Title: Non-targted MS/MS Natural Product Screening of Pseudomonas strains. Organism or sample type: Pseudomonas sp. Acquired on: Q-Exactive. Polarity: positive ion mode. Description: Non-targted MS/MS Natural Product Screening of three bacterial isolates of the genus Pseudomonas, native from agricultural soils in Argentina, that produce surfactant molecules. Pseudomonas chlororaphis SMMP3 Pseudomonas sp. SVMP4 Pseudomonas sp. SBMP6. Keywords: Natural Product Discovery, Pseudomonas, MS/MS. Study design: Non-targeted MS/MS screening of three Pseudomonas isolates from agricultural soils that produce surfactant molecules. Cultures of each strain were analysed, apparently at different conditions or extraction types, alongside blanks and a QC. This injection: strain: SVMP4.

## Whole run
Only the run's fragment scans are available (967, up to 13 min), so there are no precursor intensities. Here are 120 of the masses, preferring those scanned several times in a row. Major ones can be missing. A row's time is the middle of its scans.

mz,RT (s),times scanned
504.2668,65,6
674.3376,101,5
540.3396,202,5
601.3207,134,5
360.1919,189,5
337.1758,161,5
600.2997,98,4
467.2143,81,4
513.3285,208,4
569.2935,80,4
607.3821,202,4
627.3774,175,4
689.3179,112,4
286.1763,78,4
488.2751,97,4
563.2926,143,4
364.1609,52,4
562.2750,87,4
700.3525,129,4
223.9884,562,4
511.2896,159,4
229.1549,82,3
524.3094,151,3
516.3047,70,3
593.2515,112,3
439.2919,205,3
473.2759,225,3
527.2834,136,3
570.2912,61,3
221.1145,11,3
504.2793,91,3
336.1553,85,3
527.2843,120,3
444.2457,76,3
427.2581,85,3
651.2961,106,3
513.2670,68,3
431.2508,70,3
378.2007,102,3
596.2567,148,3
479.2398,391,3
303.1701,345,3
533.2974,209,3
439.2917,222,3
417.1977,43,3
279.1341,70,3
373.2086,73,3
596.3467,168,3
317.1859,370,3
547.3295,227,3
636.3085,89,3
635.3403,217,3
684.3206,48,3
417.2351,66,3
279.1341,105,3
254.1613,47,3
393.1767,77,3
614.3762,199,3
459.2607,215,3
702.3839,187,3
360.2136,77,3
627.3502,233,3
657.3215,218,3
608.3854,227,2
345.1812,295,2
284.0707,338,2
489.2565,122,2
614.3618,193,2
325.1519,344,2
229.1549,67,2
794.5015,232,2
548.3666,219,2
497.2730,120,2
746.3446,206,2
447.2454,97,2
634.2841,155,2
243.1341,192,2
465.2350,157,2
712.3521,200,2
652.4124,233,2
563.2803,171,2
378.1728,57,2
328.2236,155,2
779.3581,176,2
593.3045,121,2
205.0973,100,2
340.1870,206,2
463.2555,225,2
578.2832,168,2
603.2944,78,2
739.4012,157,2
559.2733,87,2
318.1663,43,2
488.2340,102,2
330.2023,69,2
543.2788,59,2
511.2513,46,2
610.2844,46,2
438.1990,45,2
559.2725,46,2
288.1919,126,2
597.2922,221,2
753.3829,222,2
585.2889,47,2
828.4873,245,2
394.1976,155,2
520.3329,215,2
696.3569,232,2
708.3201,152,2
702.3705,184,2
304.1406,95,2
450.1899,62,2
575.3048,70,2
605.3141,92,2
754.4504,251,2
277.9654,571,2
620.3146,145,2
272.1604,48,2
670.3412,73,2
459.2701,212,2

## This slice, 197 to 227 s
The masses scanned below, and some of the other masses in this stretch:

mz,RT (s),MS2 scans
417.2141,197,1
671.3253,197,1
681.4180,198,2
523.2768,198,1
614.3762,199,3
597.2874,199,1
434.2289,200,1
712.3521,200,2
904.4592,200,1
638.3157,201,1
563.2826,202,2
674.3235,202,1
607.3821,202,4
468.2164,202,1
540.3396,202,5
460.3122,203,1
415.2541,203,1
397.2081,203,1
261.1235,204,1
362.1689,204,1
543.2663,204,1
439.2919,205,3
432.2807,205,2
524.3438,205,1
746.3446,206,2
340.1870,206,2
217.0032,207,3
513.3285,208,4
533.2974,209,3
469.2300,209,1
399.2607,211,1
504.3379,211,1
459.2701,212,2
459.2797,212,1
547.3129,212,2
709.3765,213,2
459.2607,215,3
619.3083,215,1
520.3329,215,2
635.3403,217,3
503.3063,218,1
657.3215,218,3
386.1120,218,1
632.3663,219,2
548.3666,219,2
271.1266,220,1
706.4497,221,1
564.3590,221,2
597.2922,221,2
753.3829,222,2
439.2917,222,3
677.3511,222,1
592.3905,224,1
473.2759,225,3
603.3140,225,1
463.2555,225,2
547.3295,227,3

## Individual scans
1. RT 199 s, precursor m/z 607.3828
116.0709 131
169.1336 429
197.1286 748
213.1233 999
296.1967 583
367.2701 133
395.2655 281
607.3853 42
[M+H]+ of C30H50N6O7; a weak lead is CC(C)C(NC(=O)C1CCCN1)C(=O)NC(C(=O)NC(C(=O)N1CCCC1C(=O)N1CCCC1C(=O)O)C(C)C)C(C)C or something close to it. Estimated probability 0.64.
Fragment ions:
  116.0709 = C5H10NO2+
  169.1336 = C9H17N2O+
  197.1286 = C10H17N2O2+
  213.1233 = C10H17N2O3+
  296.1967 = C15H26N3O3+
  395.2655 = C20H35N4O4+
  607.3853 = C30H51N6O7+ precursor

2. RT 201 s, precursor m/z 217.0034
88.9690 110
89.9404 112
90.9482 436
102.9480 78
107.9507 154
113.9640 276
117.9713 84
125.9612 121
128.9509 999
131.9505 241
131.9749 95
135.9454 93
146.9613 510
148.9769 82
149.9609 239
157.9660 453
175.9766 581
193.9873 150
Likely inorganic or metal-containing ion. Estimated probability 0.80.

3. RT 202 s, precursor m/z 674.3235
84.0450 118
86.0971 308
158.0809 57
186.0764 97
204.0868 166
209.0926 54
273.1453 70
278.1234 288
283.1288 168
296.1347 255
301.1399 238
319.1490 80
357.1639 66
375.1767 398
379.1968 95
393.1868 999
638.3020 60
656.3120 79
Fragments with one fitting formula: 158.0809 C7H12NO3+. No formula scored well. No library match.

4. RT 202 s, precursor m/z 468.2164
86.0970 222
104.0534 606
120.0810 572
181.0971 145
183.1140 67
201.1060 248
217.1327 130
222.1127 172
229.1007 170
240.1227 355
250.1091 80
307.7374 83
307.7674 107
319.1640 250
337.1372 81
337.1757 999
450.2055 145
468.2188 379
Tentative composition C22H34N3O6S+. Estimated probability 0.87.
Fragment ions:
  86.0970 = C5H12N+
  104.0534 = C4H10NS+
  120.0810 = C8H10N+
  181.0971 = C9H13N2O2+
  183.1140 = C9H15N2O2+
  201.1060 = C9H17N2OS+
  222.1127 = C12H16NO3+
  240.1227 = C12H18NO4+
  337.1372 = C20H21N2OS+
  337.1757 = C17H25N2O5+
  450.2055 = C22H32N3O5S+
  468.2188 = C22H34N3O6S+ precursor

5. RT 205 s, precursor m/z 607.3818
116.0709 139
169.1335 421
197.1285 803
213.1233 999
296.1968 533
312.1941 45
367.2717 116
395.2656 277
[M+H]+ of C30H50N6O7; a weak lead is CC(C)C(NC(=O)C1CCCN1)C(=O)NC(C(=O)NC(C(=O)N1CCCC1C(=O)N1CCCC1C(=O)O)C(C)C)C(C)C or something close to it. Estimated probability 0.64. Likely class: Polypeptides.
Fragment ions:
  116.0709 = C5H10NO2+
  169.1335 = C9H17N2O+
  197.1285 = C10H17N2O2+
  213.1233 = C10H17N2O3+
  296.1968 = C15H26N3O3+
  367.2717 = C19H35N4O3+
  395.2656 = C20H35N4O4+

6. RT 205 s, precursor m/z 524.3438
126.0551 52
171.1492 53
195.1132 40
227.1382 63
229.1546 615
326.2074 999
Likely formula C26H45N5O6 ([M+H]+, ion C26H46N5O6+). Estimated probability 0.90.
Candidates for C26H45N5O6 [M+H]+, with the chance of each:
  CC(C)CC(NC(=O)C1CCCN1C(=O)C1CCCN1C(=O)C(NC(=O)C(N)C(C)C)C(C)C)C(=O)O (in silico), p=0.13
  CCC(C)C(NC(=O)C1CCCN1C(=O)C1CCCN1C(=O)C(NC(=O)C(N)C(C)C)C(C)C)C(=O)O (in silico), p=0.05
  other, p=0.82
Fragment ions:
  126.0551 = C6H8NO2+
  171.1492 = C9H19N2O+
  195.1132 = C10H15N2O2+
  229.1546 = C11H21N2O3+
  326.2074 = C16H28N3O4+

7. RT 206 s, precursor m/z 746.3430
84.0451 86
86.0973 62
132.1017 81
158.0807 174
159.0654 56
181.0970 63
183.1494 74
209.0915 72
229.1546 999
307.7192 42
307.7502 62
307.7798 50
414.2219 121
Fragments with one fitting formula: 159.0654 C7H11O4+, 132.1017 C6H14NO2+. No formula scored well. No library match.

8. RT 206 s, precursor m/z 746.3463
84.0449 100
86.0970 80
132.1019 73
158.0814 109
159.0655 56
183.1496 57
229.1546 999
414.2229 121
Fragments with one fitting formula: 159.0655 C7H11O4+, 158.0814 C7H12NO3+, 132.1019 C6H14NO2+, 86.0970 C5H12N+, 84.0449 C4H6NO+. No formula scored well. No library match.

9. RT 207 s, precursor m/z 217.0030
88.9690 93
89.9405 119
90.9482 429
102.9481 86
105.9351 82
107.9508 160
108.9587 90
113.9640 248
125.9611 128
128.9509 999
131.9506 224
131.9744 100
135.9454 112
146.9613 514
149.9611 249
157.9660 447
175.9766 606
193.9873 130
Likely inorganic or metal-containing ion. Estimated probability 0.80.

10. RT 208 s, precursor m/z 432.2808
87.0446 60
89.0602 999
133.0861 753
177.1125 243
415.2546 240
[M+NH4]+ of C18H38O10, probably Nonaethylene glycol, OCCOCCOCCOCCOCCOCCOCCOCCOCCO. Estimated probability 0.88.
Candidates for C18H38O10 [M+NH4]+, with the chance of each:
  Nonaethylene glycol, OCCOCCOCCOCCOCCOCCOCCOCCOCCO, p=0.88
  other, p=0.12
Fragment ions:
  87.0446 = C4H7O2+
  89.0602 = C4H9O2+ from *CCOCCO
  133.0861 = C6H13O3+ from *CCOCCOCCO
  177.1125 = C8H17O4+ from *CCOCCOCCOCCO
  415.2546 = C18H39O10+

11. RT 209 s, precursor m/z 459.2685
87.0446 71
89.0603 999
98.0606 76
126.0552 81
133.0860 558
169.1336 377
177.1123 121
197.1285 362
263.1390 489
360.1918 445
Fragments with one fitting formula: 169.1336 C9H17N2O+, 133.0860 C6H13O3+, 126.0552 C6H8NO2+, 98.0606 C5H8NO+, 89.0603 C4H9O2+, 87.0446 C4H7O2+. No formula scored well. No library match.

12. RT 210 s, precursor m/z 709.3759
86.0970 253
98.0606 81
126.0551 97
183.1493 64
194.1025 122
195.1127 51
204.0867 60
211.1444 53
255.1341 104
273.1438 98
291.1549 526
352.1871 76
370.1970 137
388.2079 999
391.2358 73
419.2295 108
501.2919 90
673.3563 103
Mass differences fit 2 H2O to 673.3563. Fragments with one fitting formula: 126.0551 C6H8NO2+, 98.0606 C5H8NO+, 86.0970 C5H12N+. No formula scored well. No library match.

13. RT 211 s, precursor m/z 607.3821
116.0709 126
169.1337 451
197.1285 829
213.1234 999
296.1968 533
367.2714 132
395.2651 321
[M+H]+ of C30H50N6O7; a weak lead is CC(C)C(NC(=O)C1CCCN1)C(=O)NC(C(=O)NC(C(=O)N1CCCC1C(=O)N1CCCC1C(=O)O)C(C)C)C(C)C or something close to it. Estimated probability 0.64. Likely class: Polypeptides.
Fragment ions:
  116.0709 = C5H10NO2+
  169.1337 = C9H17N2O+
  197.1285 = C10H17N2O2+
  213.1234 = C10H17N2O3+
  296.1968 = C15H26N3O3+
  367.2714 = C19H35N4O3+
  395.2651 = C20H35N4O4+

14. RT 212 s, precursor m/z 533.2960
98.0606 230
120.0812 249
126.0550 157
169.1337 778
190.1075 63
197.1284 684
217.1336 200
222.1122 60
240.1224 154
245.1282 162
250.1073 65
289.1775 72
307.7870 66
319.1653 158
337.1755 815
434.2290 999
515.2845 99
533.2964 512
Likely formula C27H40N4O7 ([M+H]+, ion C27H41N4O7+). Estimated probability 0.98.
Candidates for C27H40N4O7 [M+H]+, with the chance of each:
  CC(C)C(N)C(=O)N1CCCC1C(=O)N1CCCC1C(=O)NC(Cc1ccccc1)C(=O)OCC(O)CO (in silico), p=0.20
  other, p=0.80
Fragment ions:
  98.0606 = C5H8NO+
  120.0812 = C8H10N+
  126.0550 = C6H8NO2+
  169.1337 = C9H17N2O+
  190.1075 = C8H16NO4+
  197.1284 = C10H17N2O2+
  217.1336 = C13H17N2O+
  222.1122 = C12H16NO3+
  245.1282 = C14H17N2O2+
  250.1073 = C13H16NO4+
  319.1653 = C17H23N2O4+
  337.1755 = C17H25N2O5+
  434.2290 = C22H32N3O6+
  533.2964 = C27H41N4O7+ precursor

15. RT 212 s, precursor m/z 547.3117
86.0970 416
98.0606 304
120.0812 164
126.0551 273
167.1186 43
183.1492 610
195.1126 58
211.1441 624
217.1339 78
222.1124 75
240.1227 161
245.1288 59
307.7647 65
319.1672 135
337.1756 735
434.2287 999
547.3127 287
Likely formula C28H42N4O7 ([M+H]+, ion C28H43N4O7+). Estimated probability 0.99.
Fragment ions:
  86.0970 = C5H12N+
  98.0606 = C5H8NO+
  120.0812 = C8H10N+
  126.0551 = C6H8NO2+
  167.1186 = C9H15N2O+
  183.1492 = C10H19N2O+
  195.1126 = C10H15N2O2+
  211.1441 = C11H19N2O2+
  217.1339 = C13H17N2O+
  222.1124 = C12H16NO3+
  240.1227 = C12H18NO4+
  245.1288 = C14H17N2O2+
  337.1756 = C17H25N2O5+
  434.2287 = C22H32N3O6+
  547.3127 = C28H43N4O7+ precursor

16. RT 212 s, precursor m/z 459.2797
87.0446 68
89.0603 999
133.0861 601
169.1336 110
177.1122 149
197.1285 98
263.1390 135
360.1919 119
[M+H]+ of C20H42O11, probably decaethylene glycol, OCCOCCOCCOCCOCCOCCOCCOCCOCCOCCO. Estimated probability 0.89. Likely class: Organooxygen compounds.
Candidates for C20H42O11 [M+H]+, with the chance of each:
  decaethylene glycol, OCCOCCOCCOCCOCCOCCOCCOCCOCCOCCO, p=0.89
  other, p=0.11
Fragment ions:
  87.0446 = C4H7O2+
  89.0603 = C4H9O2+ from *CCOCCO
  133.0861 = C6H13O3+ from *CCOCCOCCO
  177.1122 = C8H17O4+ from *CCOCCOCCOCCO

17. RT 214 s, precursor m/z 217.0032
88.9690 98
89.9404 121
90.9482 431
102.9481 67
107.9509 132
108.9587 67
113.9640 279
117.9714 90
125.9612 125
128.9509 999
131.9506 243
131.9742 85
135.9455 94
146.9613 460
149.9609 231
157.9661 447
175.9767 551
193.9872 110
Likely inorganic or metal-containing ion. Estimated probability 0.80.

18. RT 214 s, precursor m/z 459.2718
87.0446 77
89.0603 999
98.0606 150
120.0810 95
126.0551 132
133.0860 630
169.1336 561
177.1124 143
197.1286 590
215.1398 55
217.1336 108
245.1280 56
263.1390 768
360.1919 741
Fragments with one fitting formula: 169.1336 C9H17N2O+, 133.0860 C6H13O3+, 126.0551 C6H8NO2+, 120.0810 C8H10N+, 98.0606 C5H8NO+, 89.0603 C4H9O2+, 87.0446 C4H7O2+. No formula scored well. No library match.

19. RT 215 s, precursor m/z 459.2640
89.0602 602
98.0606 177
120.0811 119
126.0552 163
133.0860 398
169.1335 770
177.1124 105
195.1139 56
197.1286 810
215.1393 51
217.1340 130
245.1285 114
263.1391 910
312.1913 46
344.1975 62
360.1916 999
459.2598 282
Fragments with one fitting formula: 169.1335 C9H17N2O+, 133.0860 C6H13O3+, 126.0552 C6H8NO2+, 120.0811 C8H10N+, 98.0606 C5H8NO+, 89.0602 C4H9O2+. No formula scored well. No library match.

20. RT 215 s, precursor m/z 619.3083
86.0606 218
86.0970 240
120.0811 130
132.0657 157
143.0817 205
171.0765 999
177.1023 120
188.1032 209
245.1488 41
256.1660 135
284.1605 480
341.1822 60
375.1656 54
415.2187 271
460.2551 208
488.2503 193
Likely formula C29H42N6O9 ([M+H]+, ion C29H43N6O9+). Estimated probability 1.00.
Candidates for C29H42N6O9 [M+H]+, with the chance of each:
  CC(C)CC(NC(=O)CNC(=O)C1CC(O)CN1C(=O)C(Cc1ccccc1)NC(=O)CN)C(=O)N1CC(O)CC1C(=O)O (in silico), p=0.12
  CCC(C)C(NC(=O)CNC(=O)C1CC(O)CN1C(=O)C(Cc1ccccc1)NC(=O)CN)C(=O)N1CC(O)CC1C(=O)O (in silico), p=0.03
  other, p=0.85
Fragment ions:
  86.0606 = C4H8NO+
  86.0970 = C5H12N+
  120.0811 = C8H10N+
  132.0657 = C5H10NO3+
  143.0817 = C6H11N2O2+
  171.0765 = C7H11N2O3+
  177.1023 = C10H13N2O+
  188.1032 = C7H14N3O3+
  256.1660 = C12H22N3O3+
  284.1605 = C13H22N3O4+
  341.1822 = C15H25N4O5+
  375.1656 = C17H27O9+
  415.2187 = C18H31N4O7+
  488.2503 = C24H34N5O6+

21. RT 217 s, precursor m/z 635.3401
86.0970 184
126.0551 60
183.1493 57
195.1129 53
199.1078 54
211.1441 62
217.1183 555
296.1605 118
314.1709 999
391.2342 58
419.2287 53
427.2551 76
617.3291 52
Likely formula C30H46N6O9 ([M+H]+, ion C30H47N6O9+). Estimated probability 0.94.
Candidates for C30H46N6O9 [M+H]+, with the chance of each:
  CC(C)CC(NC(=O)C1CCCN1C(=O)C1CCC(=O)N1)C(=O)N1CCCC1C(=O)N1CCCC1C(=O)NC(C(=O)O)C(C)O (in silico), p=0.13
  CCC(C)C(NC(=O)C1CCCN1C(=O)C1CCC(=O)N1)C(=O)N1CCCC1C(=O)N1CCCC1C(=O)NC(C(=O)O)C(C)O (in silico), p=0.03
  other, p=0.84
Fragment ions:
  86.0970 = C5H12N+
  126.0551 = C6H8NO2+
  183.1493 = C10H19N2O+
  195.1129 = C10H15N2O2+
  199.1078 = C9H15N2O3+
  211.1441 = C11H19N2O2+
  217.1183 = C9H17N2O4+
  296.1605 = C14H22N3O4+
  314.1709 = C14H24N3O5+
  427.2551 = C20H35N4O6+
  617.3291 = C30H45N6O8+

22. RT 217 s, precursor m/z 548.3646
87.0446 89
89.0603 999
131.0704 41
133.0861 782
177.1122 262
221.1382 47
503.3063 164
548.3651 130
Likely formula C24H50O12 ([M+NH4]+, ion C24H54NO12+). Estimated probability 0.94. Likely class: Organooxygen compounds.
Candidates for C24H50O12 [M+NH4]+, with the chance of each:
  CCOCCOCCOCCOCCOCCOCCOCCOCCOCCOCCOCCO (in silico), p=0.13
  other, p=0.87
Fragment ions:
  87.0446 = C4H7O2+
  89.0603 = C4H9O2+
  131.0704 = C6H11O3+
  133.0861 = C6H13O3+
  177.1122 = C8H17O4+
  221.1382 = C10H21O5+
  503.3063 = C22H47O12+
  548.3651 = C24H54NO12+ precursor

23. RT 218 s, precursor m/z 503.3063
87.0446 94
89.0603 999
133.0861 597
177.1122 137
undecaethylene glycol, C22H46O12, [M+H]+, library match (level 2). SMILES OCCOCCOCCOCCOCCOCCOCCOCCOCCOCCOCCO.
Fragment ions:
  87.0446 = C4H7O2+
  89.0603 = C4H9O2+ from *CCOCCO
  133.0861 = C6H13O3+ from *CCOCCOCCO
  177.1122 = C8H17O4+ from *CCOCCOCCOCCO

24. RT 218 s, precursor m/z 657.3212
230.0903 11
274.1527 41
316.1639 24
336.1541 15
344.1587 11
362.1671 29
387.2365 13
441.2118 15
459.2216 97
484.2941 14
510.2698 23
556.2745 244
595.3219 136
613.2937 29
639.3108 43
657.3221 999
Appears at about the same time as scan 21, and the two masses fit one molecule, C30H46N6O9, as [M+H]+ there and [M+Na]+ here. So this ion is probably C30H46N6NaO9+.
Candidates for C30H46N6O9 [M+Na]+, with the chance of each:
  CC(C)CC(NC(=O)C1CCCN1C(=O)C1CCC(=O)N1)C(=O)N1CCCC1C(=O)N1CCCC1C(=O)NC(C(=O)O)C(C)O (in silico), p=0.13
  CCC(C)C(NC(=O)C1CCCN1C(=O)C1CCC(=O)N1)C(=O)N1CCCC1C(=O)N1CCCC1C(=O)NC(C(=O)O)C(C)O (in silico), p=0.07
  other, p=0.80
Fragment ions:
  230.0903 = C10H13N3NaO2+
  274.1527 = C13H21N3NaO2+
  316.1639 = C15H23N3NaO3+
  336.1541 = C14H23N3NaO5+
  344.1587 = C16H23N3NaO4+
  362.1671 = C13H24N5O7+
  484.2941 = C29H39N3NaO2+
  556.2745 = C26H39N5NaO7+
  595.3219 = C29H44N6NaO6+
  639.3108 = C30H44N6NaO8+
  657.3221 = C30H46N6NaO9+ precursor

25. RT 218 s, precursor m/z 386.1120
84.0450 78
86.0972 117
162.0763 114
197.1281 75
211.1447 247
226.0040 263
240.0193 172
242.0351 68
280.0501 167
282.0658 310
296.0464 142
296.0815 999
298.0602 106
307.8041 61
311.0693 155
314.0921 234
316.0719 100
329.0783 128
Fragments with one fitting formula: 162.0763 C6H12NO4+, 84.0450 C4H6NO+. No formula scored well. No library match.

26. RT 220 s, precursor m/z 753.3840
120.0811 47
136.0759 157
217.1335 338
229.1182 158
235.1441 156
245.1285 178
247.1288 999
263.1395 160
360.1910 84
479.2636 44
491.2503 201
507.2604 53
Fragments with one fitting formula: 136.0759 C8H10NO+. Ranked ion formulas (unconfirmed): C34H61N2O14S+ 0.27. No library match.

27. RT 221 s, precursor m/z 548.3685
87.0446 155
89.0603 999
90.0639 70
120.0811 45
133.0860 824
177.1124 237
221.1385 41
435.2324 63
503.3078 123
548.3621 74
Fragments with one fitting formula: 133.0860 C6H13O3+, 89.0603 C4H9O2+, 87.0446 C4H7O2+. No formula scored well. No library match.

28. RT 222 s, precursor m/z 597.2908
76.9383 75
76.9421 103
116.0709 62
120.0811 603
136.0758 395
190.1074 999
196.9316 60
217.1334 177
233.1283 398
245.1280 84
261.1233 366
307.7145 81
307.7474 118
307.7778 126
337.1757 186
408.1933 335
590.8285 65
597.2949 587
Likely formula C31H40N4O8 ([M+H]+, ion C31H41N4O8+). Estimated probability 0.93.
Fragment ions:
  116.0709 = C5H10NO2+
  120.0811 = C8H10N+
  136.0758 = C8H10NO+
  190.1074 = C8H16NO4+
  217.1334 = C13H17N2O+
  233.1283 = C13H17N2O2+
  245.1280 = C14H17N2O2+
  261.1233 = C14H17N2O3+
  337.1757 = C17H25N2O5+
  408.1933 = C23H26N3O4+
  597.2949 = C31H41N4O8+ precursor

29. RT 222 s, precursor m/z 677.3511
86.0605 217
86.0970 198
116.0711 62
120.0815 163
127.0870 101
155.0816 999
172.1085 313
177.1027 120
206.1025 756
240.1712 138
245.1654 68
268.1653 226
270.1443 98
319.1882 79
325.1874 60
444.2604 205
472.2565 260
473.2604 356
Fragments with one fitting formula: 172.1085 C7H14N3O2+, 155.0816 C7H11N2O2+, 127.0870 C6H11N2O+, 116.0711 C5H10NO2+, 86.0970 C5H12N+, 86.0605 C4H8NO+. Ranked ion formulas (unconfirmed): C32H49N6O10+ 0.13. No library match.

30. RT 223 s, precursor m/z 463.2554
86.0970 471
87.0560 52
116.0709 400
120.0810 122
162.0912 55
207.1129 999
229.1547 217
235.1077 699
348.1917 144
Likely formula C23H34N4O6 ([M+H]+, ion C23H35N4O6+). Estimated probability 1.00. Likely class: Polypeptides.
Candidates for C23H34N4O6 [M+H]+, with the chance of each:
  CCC(C)C(NC(=O)C(Cc1ccccc1)NC(=O)C(N)CO)C(=O)N1CCCC1C(=O)O (in silico), p=0.07
  CC(C)CC(NC(=O)C(Cc1ccccc1)NC(=O)C(N)CO)C(=O)N1CCCC1C(=O)O (in silico), p=0.07
  other, p=0.86
Fragment ions:
  86.0970 = C5H12N+
  87.0560 = C3H7N2O+
  116.0709 = C5H10NO2+
  120.0810 = C8H10N+
  162.0912 = C10H12NO+
  207.1129 = C11H15N2O2+
  229.1547 = C11H21N2O3+
  235.1077 = C12H15N2O3+
  348.1917 = C18H26N3O4+

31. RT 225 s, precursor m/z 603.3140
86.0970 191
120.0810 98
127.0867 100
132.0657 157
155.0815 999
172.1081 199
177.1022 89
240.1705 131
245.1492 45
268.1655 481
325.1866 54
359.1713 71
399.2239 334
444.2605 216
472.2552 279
Likely formula C29H42N6O8 ([M+H]+, ion C29H43N6O8+). Estimated probability 0.95.
Fragment ions:
  86.0970 = C5H12N+
  120.0810 = C8H10N+
  127.0867 = C6H11N2O+
  132.0657 = C5H10NO3+
  155.0815 = C7H11N2O2+
  172.1081 = C7H14N3O2+
  177.1022 = C10H13N2O+
  240.1705 = C12H22N3O2+
  245.1492 = C11H21N2O4+
  268.1655 = C13H22N3O3+
  399.2239 = C18H31N4O6+
  472.2552 = C24H34N5O5+

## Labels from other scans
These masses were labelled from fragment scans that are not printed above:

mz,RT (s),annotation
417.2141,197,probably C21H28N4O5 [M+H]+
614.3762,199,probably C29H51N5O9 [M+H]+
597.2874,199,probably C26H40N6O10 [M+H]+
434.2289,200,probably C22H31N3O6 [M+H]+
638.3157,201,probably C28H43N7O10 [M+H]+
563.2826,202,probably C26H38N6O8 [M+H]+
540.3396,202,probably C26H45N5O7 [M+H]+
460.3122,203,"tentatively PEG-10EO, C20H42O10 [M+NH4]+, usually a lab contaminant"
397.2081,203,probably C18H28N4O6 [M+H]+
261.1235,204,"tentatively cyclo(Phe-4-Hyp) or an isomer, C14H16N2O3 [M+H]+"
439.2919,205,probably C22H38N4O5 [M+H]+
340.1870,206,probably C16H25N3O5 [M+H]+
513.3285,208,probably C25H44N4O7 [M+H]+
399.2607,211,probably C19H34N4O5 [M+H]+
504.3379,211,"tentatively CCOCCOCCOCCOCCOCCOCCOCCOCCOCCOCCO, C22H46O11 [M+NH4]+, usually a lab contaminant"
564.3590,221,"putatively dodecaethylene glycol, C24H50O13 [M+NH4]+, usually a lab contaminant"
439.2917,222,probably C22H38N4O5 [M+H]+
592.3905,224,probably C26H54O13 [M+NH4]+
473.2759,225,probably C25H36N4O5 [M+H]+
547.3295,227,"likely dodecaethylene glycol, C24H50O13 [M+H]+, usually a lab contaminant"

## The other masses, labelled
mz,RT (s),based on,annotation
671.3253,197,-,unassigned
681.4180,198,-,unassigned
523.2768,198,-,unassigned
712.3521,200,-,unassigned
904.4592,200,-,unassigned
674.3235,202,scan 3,unassigned
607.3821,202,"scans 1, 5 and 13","tentatively CC(C)C(NC(=O)C1CCCN1)C(=O)NC(C(=O)NC(C(=O)N1CCCC1C(=O)N1CCCC1C(=O)O)C(C)C)C(C)C or an isomer, C30H50N6O7 [M+H]+"
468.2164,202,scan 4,tentatively C22H34N3O6S+
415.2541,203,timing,"probably [M+H]+ of the molecule that gives 432.2807 (likely Nonaethylene glycol), usually a lab contaminant"
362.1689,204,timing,probably [M+Na]+ of the molecule that gives 340.1870 (C16H25N3O5)
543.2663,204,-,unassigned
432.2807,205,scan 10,"likely Nonaethylene glycol, C18H38O10 [M+NH4]+, usually a lab contaminant"
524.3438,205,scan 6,probably C26H45N5O6 [M+H]+
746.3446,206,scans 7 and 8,unassigned
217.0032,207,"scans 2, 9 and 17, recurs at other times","probably an inorganic or metal-containing ion (perhaps background, or a peak's tail)"
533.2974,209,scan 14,probably C27H40N4O7 [M+H]+
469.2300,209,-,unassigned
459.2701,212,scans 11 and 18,unassigned
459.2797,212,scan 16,"likely decaethylene glycol, C20H42O11 [M+H]+, usually a lab contaminant"
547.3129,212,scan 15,probably C28H42N4O7 [M+H]+
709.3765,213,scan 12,unassigned
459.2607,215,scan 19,unassigned
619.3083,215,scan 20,probably C29H42N6O9 [M+H]+
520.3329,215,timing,"probably [M+NH4]+ of the molecule that gives 503.3063 (putatively undecaethylene glycol), usually a lab contaminant"
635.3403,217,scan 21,probably C30H46N6O9 [M+H]+
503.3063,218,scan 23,"putatively undecaethylene glycol, C22H46O12 [M+H]+, usually a lab contaminant"
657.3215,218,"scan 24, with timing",probably [M+Na]+ of the molecule that gives 635.3403 (C30H46N6O9)
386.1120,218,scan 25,unassigned
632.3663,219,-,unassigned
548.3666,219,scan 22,probably C24H50O12 [M+NH4]+
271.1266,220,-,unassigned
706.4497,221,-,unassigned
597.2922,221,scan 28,probably C31H40N4O8 [M+H]+
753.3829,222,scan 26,unassigned
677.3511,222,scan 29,unassigned
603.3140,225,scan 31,probably C29H42N6O8 [M+H]+
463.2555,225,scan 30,probably C23H34N4O6 [M+H]+

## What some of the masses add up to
- At 205 s, 2 masses probably come from one molecule, likely Nonaethylene glycol (C18H38O10), usually a lab contaminant: 432.2807 [M+NH4]+ and 415.2541 [M+H]+.
- At 206 s, 2 masses probably come from one molecule, C16H25N3O5: 340.1870 [M+H]+ and 362.1689 [M+Na]+.
- At 217 s, 2 masses probably come from one molecule, C30H46N6O9: 635.3403 [M+H]+ and 657.3215 [M+Na]+.
- At 218 s, 2 masses probably come from one molecule, putatively undecaethylene glycol (C22H46O12), usually a lab contaminant: 503.3063 [M+H]+ and 520.3329 [M+NH4]+.